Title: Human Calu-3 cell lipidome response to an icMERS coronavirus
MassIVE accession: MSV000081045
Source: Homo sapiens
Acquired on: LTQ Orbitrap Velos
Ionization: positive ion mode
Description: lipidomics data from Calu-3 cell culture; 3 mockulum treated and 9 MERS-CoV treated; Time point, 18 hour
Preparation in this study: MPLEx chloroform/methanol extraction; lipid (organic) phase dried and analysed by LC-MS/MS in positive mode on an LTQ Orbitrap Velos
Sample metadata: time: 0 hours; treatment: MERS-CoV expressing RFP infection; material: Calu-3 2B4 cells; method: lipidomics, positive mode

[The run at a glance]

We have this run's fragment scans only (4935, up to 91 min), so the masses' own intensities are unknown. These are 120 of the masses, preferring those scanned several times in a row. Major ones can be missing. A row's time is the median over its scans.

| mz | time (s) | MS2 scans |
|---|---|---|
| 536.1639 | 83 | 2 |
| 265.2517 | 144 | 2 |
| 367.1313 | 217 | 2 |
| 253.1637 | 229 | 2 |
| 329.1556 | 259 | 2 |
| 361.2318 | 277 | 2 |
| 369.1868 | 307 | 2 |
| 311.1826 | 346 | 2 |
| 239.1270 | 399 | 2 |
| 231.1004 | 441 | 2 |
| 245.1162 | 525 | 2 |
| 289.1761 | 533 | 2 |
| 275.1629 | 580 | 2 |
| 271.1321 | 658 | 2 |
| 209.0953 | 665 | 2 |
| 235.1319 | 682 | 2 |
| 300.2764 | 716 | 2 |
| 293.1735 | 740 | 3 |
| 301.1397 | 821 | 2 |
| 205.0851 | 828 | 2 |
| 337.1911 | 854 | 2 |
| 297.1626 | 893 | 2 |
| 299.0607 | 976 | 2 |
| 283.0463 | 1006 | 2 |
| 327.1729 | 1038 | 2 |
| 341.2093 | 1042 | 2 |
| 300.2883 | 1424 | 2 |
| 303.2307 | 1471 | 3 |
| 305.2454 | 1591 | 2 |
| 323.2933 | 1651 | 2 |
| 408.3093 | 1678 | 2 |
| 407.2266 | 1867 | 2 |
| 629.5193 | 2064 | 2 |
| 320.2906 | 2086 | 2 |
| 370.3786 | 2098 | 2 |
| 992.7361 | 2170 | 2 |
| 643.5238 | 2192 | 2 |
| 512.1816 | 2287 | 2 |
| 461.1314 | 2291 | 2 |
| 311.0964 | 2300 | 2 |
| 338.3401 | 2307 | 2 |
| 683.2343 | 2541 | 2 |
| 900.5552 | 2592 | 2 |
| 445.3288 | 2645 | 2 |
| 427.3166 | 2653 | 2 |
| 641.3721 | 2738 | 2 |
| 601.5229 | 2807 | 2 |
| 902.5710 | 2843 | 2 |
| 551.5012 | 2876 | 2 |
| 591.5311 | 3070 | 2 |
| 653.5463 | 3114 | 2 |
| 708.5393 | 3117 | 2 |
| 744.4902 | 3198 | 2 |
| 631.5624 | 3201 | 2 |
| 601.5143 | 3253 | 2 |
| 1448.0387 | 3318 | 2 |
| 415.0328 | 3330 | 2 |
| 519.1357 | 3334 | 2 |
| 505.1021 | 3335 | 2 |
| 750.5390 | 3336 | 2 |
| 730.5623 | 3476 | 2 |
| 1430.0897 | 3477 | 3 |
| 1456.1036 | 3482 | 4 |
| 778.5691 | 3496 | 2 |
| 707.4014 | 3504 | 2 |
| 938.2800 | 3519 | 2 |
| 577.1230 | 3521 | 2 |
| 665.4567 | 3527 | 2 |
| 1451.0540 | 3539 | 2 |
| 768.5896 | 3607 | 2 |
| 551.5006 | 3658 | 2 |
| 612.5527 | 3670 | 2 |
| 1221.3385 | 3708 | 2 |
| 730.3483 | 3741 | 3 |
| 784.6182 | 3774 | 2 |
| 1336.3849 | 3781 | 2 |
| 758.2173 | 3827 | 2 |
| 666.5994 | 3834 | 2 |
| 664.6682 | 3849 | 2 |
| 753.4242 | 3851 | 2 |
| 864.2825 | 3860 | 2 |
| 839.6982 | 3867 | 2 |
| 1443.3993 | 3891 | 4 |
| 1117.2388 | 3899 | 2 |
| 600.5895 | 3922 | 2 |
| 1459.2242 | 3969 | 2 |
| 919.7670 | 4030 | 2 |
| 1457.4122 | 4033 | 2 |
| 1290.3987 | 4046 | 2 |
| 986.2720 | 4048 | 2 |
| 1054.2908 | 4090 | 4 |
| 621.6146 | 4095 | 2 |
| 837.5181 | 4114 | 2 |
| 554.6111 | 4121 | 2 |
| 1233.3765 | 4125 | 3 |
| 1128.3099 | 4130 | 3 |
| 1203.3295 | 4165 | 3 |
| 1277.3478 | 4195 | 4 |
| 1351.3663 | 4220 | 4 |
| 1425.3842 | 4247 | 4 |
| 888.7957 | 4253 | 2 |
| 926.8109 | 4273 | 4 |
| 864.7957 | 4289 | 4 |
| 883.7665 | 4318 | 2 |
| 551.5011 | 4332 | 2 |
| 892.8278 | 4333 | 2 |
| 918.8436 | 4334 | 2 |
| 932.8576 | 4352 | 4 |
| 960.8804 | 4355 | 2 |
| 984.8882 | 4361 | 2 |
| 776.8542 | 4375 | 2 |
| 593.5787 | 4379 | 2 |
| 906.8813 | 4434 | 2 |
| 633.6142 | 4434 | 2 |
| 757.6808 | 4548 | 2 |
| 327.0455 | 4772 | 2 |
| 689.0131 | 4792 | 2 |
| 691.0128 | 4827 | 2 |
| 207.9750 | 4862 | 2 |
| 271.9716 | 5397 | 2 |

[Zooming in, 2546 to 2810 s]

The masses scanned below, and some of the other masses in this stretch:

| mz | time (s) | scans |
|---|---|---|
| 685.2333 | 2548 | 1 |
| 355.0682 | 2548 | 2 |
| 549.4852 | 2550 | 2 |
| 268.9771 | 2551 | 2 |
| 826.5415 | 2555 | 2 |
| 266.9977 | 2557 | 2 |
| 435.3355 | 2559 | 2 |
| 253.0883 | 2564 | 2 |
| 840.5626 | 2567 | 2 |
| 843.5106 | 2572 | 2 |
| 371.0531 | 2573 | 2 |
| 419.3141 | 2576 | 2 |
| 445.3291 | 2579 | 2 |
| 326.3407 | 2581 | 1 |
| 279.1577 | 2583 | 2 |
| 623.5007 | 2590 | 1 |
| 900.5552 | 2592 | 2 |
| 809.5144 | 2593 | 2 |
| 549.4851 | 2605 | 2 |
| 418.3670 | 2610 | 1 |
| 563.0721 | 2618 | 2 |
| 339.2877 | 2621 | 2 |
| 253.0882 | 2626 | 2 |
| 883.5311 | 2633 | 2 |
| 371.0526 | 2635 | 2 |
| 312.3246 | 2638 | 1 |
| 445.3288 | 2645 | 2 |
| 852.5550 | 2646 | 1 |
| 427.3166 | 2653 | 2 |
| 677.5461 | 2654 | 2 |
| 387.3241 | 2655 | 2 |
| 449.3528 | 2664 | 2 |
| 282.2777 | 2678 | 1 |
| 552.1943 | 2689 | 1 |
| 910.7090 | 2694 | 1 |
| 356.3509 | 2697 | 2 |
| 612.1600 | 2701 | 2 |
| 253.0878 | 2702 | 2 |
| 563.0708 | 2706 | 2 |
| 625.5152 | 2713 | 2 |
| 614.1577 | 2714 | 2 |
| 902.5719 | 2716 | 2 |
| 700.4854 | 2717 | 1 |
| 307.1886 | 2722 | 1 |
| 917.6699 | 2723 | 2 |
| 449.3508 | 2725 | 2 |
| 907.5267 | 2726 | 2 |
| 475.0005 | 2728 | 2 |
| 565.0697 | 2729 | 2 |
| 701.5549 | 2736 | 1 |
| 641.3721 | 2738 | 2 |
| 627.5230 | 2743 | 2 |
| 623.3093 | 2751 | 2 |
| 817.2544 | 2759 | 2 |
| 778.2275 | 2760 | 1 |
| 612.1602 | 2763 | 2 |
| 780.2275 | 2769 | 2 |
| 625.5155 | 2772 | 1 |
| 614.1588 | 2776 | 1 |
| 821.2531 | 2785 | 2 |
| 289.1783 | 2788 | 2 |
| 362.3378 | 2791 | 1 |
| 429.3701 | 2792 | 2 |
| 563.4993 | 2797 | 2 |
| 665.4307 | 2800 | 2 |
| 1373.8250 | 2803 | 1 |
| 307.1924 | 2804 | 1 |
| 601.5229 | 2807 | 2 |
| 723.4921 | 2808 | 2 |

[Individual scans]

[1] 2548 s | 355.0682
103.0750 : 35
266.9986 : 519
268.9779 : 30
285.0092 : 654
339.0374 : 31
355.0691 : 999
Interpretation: Reads as siloxane background ion.

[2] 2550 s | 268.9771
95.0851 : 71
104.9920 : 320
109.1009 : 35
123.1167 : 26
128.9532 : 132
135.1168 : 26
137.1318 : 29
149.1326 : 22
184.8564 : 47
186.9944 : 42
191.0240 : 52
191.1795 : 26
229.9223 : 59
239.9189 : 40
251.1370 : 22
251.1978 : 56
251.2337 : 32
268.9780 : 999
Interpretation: No confident match or formula.

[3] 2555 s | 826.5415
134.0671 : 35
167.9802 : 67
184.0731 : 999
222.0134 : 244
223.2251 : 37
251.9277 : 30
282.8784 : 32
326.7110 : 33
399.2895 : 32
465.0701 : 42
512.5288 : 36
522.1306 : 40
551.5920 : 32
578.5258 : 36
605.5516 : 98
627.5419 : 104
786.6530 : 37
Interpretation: Best ion formula, uncertain: C41H81NO13P+. Another ion of the same compound would help confirm this.

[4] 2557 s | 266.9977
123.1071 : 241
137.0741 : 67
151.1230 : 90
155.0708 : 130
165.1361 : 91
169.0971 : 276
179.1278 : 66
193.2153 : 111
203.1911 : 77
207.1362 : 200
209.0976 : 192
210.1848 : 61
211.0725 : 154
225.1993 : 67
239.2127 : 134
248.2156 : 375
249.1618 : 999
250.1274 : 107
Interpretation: Unassigned.

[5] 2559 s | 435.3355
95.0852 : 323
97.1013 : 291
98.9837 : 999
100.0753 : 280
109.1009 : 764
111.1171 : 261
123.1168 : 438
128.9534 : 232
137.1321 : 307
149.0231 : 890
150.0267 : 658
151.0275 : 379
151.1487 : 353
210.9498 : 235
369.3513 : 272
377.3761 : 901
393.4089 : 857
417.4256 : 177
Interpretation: Small ions: 151.1487 C11H19+, 137.1321 C10H17+, 123.1168 C9H15+, 109.1009 C8H13+, 95.0852 C7H11+.

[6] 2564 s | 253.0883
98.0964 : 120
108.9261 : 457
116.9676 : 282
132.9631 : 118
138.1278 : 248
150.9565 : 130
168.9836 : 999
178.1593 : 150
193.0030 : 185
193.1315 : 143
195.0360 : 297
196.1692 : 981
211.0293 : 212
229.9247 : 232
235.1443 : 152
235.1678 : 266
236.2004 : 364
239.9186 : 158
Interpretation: Unassigned.

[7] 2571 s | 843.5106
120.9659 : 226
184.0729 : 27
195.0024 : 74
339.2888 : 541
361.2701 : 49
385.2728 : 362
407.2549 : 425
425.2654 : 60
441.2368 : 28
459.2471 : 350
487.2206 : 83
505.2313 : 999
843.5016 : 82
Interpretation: Best ion formula, uncertain: C46H77NaO10P+.

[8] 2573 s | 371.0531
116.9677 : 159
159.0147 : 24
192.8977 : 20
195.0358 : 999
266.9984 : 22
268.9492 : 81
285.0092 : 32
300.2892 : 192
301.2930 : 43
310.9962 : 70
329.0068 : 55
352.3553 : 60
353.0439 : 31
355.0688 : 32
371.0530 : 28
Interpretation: Reads as metal adduct ion. This scan alone may not settle the call.

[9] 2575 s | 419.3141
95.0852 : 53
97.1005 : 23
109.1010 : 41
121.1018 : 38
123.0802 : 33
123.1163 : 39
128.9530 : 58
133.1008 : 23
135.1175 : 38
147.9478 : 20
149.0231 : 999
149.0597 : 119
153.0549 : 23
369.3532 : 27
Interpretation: Ion C26H43O4+, likely [M+H]+ of C26H42O4; structure open. Class: Benzene and substituted derivatives.

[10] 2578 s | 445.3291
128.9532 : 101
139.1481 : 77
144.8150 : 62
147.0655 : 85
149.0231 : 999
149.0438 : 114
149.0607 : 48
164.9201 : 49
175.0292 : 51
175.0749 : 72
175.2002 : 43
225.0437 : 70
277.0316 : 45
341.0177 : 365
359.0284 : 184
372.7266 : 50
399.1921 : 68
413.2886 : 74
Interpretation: Reads as siloxane background ion.

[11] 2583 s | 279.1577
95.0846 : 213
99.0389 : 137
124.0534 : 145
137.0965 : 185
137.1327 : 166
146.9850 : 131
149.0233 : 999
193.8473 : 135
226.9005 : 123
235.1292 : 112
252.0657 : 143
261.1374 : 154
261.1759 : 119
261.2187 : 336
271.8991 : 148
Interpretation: Ion C16H23O4+, likely [M+H]+ of C16H22O4; structure open.

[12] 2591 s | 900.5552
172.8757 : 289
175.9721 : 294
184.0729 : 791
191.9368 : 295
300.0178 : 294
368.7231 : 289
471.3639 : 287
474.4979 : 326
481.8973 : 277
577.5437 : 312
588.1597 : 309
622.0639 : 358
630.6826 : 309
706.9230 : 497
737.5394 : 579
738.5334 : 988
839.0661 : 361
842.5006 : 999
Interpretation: Best ion formula, uncertain: C47H83NO13P+. Another ion of the same compound would help confirm this.

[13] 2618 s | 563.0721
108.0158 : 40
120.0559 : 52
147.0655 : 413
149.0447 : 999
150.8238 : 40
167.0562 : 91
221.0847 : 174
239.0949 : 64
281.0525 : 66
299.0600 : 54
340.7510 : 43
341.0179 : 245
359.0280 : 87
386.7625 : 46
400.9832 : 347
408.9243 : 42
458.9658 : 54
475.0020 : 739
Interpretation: Reads as siloxane background ion.

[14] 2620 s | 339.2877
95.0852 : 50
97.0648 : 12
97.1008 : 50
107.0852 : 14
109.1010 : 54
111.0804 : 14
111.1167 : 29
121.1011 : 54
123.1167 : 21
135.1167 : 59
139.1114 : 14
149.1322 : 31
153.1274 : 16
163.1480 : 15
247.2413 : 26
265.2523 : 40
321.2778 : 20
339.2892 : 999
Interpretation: Ion C21H39O3+, likely [M+H-H2O]+ of C21H40O4; structure open.

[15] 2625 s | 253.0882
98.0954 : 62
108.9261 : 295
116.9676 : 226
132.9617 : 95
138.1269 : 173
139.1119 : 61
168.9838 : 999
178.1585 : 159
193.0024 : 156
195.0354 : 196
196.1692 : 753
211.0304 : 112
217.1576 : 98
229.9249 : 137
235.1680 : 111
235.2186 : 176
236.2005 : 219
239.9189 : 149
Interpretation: Small ions: 139.1119 C9H15O+.

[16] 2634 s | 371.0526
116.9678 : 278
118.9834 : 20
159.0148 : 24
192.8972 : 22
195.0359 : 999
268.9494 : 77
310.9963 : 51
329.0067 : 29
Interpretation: Reads as metal adduct ion.

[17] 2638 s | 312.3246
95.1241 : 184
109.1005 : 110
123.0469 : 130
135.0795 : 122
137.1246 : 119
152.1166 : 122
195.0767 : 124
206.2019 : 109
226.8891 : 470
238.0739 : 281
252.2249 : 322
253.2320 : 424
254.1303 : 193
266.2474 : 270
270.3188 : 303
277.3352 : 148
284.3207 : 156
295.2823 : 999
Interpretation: Best ion formula, uncertain: C20H42NO+. This scan alone may not settle the call.

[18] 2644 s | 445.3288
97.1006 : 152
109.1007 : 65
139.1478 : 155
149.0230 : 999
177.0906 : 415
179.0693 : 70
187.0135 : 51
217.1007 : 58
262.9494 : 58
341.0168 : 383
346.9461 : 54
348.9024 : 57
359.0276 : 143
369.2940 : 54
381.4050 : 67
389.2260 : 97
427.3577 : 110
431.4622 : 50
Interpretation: Best ion formula, uncertain: C28H45O4+. This scan alone may not settle the call.
Candidates for C28H44O4 [M+H]+, with the chance of each:
  CCCCCCC=CCCOC(=O)c1ccccc1C(=O)OCCCCCCCCCC (in silico) 0.09
  CC1CCC(C(C)C)C(OC(=O)C2=CCC(C(=O)OC3CC(C)CCC3C(C)C)=CC2)C1 0.03
  not listed 0.88

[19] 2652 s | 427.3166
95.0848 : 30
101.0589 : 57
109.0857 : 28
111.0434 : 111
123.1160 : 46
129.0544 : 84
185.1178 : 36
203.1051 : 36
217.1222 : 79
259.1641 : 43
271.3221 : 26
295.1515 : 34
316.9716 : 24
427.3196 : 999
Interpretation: Candidate ion formulas, none certain: C28H43O3+, score 0.19; C26H44NaO3+, score 0.12. Small ions: 129.0544 C6H9O3+, 123.1160 C9H15+, 95.0848 C7H11+.

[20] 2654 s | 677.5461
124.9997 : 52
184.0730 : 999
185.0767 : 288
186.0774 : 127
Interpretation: Reads as inorganic or metal-containing ion. This scan alone may not settle the call.

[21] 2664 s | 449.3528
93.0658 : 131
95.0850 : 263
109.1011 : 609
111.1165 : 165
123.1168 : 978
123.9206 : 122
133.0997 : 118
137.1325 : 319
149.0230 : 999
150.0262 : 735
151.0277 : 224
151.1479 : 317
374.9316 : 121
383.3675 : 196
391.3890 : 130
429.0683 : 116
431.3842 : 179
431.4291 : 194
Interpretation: Small ions: 151.1479 C11H19+, 137.1325 C10H17+, 123.1168 C9H15+, 109.1011 C8H13+, 95.0850 C7H11+.

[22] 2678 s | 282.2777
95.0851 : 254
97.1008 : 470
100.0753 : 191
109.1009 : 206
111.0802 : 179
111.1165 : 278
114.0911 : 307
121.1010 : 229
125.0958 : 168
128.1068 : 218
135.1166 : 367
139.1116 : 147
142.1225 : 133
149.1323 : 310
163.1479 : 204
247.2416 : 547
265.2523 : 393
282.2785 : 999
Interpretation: C18H35NO, seen as [M+H]+: FA 18:1 amide. The chain is known only by its carbons and double bonds. Belongs to fatty acid amide.

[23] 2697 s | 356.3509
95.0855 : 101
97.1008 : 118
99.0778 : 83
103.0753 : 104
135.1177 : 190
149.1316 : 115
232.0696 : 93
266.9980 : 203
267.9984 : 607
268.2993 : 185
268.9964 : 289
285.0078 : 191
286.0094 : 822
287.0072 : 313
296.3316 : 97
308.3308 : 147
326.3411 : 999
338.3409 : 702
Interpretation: Ion C22H46NO2+, likely [M+H]+ of C22H45NO2; structure open.

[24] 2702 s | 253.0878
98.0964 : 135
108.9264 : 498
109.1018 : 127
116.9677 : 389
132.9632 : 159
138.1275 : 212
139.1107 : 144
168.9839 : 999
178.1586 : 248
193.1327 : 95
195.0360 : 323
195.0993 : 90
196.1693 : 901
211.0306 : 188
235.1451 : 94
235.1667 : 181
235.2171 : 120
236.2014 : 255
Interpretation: No annotation.

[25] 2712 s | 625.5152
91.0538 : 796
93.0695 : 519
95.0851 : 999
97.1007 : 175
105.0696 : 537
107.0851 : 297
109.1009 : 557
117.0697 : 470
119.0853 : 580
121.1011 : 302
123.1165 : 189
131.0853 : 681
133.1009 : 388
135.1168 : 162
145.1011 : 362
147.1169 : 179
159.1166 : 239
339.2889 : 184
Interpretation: Ion C41H69O4+, likely [M+H-H2O]+ of C41H70O5; structure open. Class: Glycerolipids.

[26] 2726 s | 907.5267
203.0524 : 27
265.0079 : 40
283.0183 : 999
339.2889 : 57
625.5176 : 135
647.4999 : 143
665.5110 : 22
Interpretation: Ion C47H81NaO13P+, likely [M+Na]+ of C47H81O13P; structure open. Class: Glycerophospholipids.

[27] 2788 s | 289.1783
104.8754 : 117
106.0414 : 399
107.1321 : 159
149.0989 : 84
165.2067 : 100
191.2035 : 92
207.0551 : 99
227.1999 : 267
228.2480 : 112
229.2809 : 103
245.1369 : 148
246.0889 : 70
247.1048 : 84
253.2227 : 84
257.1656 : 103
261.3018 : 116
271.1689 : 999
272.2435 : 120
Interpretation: Ion formula C18H25O3+; adduct and structure open.
Candidates for C18H24O3 [M+H]+, with the chance of each:
  7alpha-hydroxy-17beta-estradiol, CC12CCC3c4ccc(O)cc4CC(O)C3C1CCC2O 0.09
  CC12CC(O)C3C4CCC(=O)C=C4CCC3C1CCC2=O 0.05
  Cc1cc2c(cc1O)C13CCCC(C)(C)C1C(OC3)C2O 0.04
  not listed 0.82

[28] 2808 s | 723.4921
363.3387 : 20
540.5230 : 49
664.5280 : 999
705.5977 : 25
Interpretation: Candidate ion formulas, none certain: C41H72O8P+, score 0.44.

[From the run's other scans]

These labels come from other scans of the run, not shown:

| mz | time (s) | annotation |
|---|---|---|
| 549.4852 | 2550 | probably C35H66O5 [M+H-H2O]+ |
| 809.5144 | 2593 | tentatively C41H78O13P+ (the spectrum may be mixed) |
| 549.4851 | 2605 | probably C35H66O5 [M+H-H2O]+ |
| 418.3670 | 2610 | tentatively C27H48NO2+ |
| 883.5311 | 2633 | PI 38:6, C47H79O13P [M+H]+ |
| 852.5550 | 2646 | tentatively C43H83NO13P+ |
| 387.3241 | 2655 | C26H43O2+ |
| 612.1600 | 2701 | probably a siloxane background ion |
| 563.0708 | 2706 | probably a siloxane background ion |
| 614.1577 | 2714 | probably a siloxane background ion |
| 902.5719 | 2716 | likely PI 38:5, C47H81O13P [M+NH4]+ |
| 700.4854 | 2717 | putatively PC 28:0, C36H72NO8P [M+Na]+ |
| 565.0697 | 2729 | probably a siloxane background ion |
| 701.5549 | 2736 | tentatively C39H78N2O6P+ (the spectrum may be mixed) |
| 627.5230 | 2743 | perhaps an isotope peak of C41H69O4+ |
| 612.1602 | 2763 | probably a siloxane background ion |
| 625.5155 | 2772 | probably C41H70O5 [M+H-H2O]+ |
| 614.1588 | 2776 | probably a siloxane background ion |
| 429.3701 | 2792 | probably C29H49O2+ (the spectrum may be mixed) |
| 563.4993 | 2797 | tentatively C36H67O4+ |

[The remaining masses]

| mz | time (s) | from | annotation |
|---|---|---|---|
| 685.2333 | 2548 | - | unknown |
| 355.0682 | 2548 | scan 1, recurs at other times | probably a siloxane background ion (perhaps background, or a peak's tail) |
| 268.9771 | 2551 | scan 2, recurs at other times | unknown (perhaps background, or a peak's tail) |
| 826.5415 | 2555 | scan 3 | tentatively C41H81NO13P+ |
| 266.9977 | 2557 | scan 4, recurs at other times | unknown (perhaps background, or a peak's tail) |
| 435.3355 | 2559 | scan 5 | unknown |
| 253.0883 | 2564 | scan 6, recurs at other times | unknown (perhaps background, or a peak's tail) |
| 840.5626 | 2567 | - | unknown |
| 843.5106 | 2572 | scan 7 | tentatively C46H77NaO10P+ |
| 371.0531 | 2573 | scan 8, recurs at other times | probably a metal adduct ion (perhaps background, or a peak's tail) |
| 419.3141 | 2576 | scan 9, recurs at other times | probably C26H42O4 [M+H]+ (perhaps background, or a peak's tail) |
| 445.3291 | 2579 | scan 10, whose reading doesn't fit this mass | unknown |
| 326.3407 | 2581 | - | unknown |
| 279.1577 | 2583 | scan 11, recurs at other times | probably C16H22O4 [M+H]+ (perhaps background, or a peak's tail) |
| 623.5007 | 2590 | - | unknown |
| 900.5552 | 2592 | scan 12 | tentatively C47H83NO13P+ |
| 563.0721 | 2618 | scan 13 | probably a siloxane background ion |
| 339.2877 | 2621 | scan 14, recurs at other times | probably C21H40O4 [M+H-H2O]+ (perhaps background, or a peak's tail) |
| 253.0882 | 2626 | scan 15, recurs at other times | unknown (perhaps background, or a peak's tail) |
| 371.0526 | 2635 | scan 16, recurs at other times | probably a metal adduct ion (perhaps background, or a peak's tail) |
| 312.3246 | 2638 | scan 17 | tentatively C20H42NO+ |
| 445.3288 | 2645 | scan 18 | tentatively C28H45O4+ |
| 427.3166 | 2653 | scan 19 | unknown |
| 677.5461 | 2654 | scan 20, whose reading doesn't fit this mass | unknown |
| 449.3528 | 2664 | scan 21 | unknown |
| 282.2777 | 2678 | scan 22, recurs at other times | putatively FA 18:1 amide, C18H35NO [M+H]+, usually a lab contaminant (perhaps background, or a peak's tail) |
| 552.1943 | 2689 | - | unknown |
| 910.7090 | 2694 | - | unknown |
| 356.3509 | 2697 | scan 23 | probably C22H45NO2 [M+H]+ |
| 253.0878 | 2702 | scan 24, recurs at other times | unknown (perhaps background, or a peak's tail) |
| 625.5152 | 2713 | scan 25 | probably C41H70O5 [M+H-H2O]+ |
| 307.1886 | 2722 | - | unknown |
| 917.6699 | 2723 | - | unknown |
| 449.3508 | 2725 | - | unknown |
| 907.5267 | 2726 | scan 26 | probably C47H81O13P [M+Na]+ |
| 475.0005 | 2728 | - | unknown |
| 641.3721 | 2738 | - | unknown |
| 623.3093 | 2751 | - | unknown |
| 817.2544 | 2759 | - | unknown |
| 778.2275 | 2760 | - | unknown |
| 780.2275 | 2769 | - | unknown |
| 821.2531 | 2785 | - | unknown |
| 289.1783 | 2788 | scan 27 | C18H25O3+ |
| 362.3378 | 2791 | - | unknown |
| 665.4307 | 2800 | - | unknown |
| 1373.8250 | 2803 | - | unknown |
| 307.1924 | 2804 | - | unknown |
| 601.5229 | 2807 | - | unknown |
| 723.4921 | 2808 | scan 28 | unknown |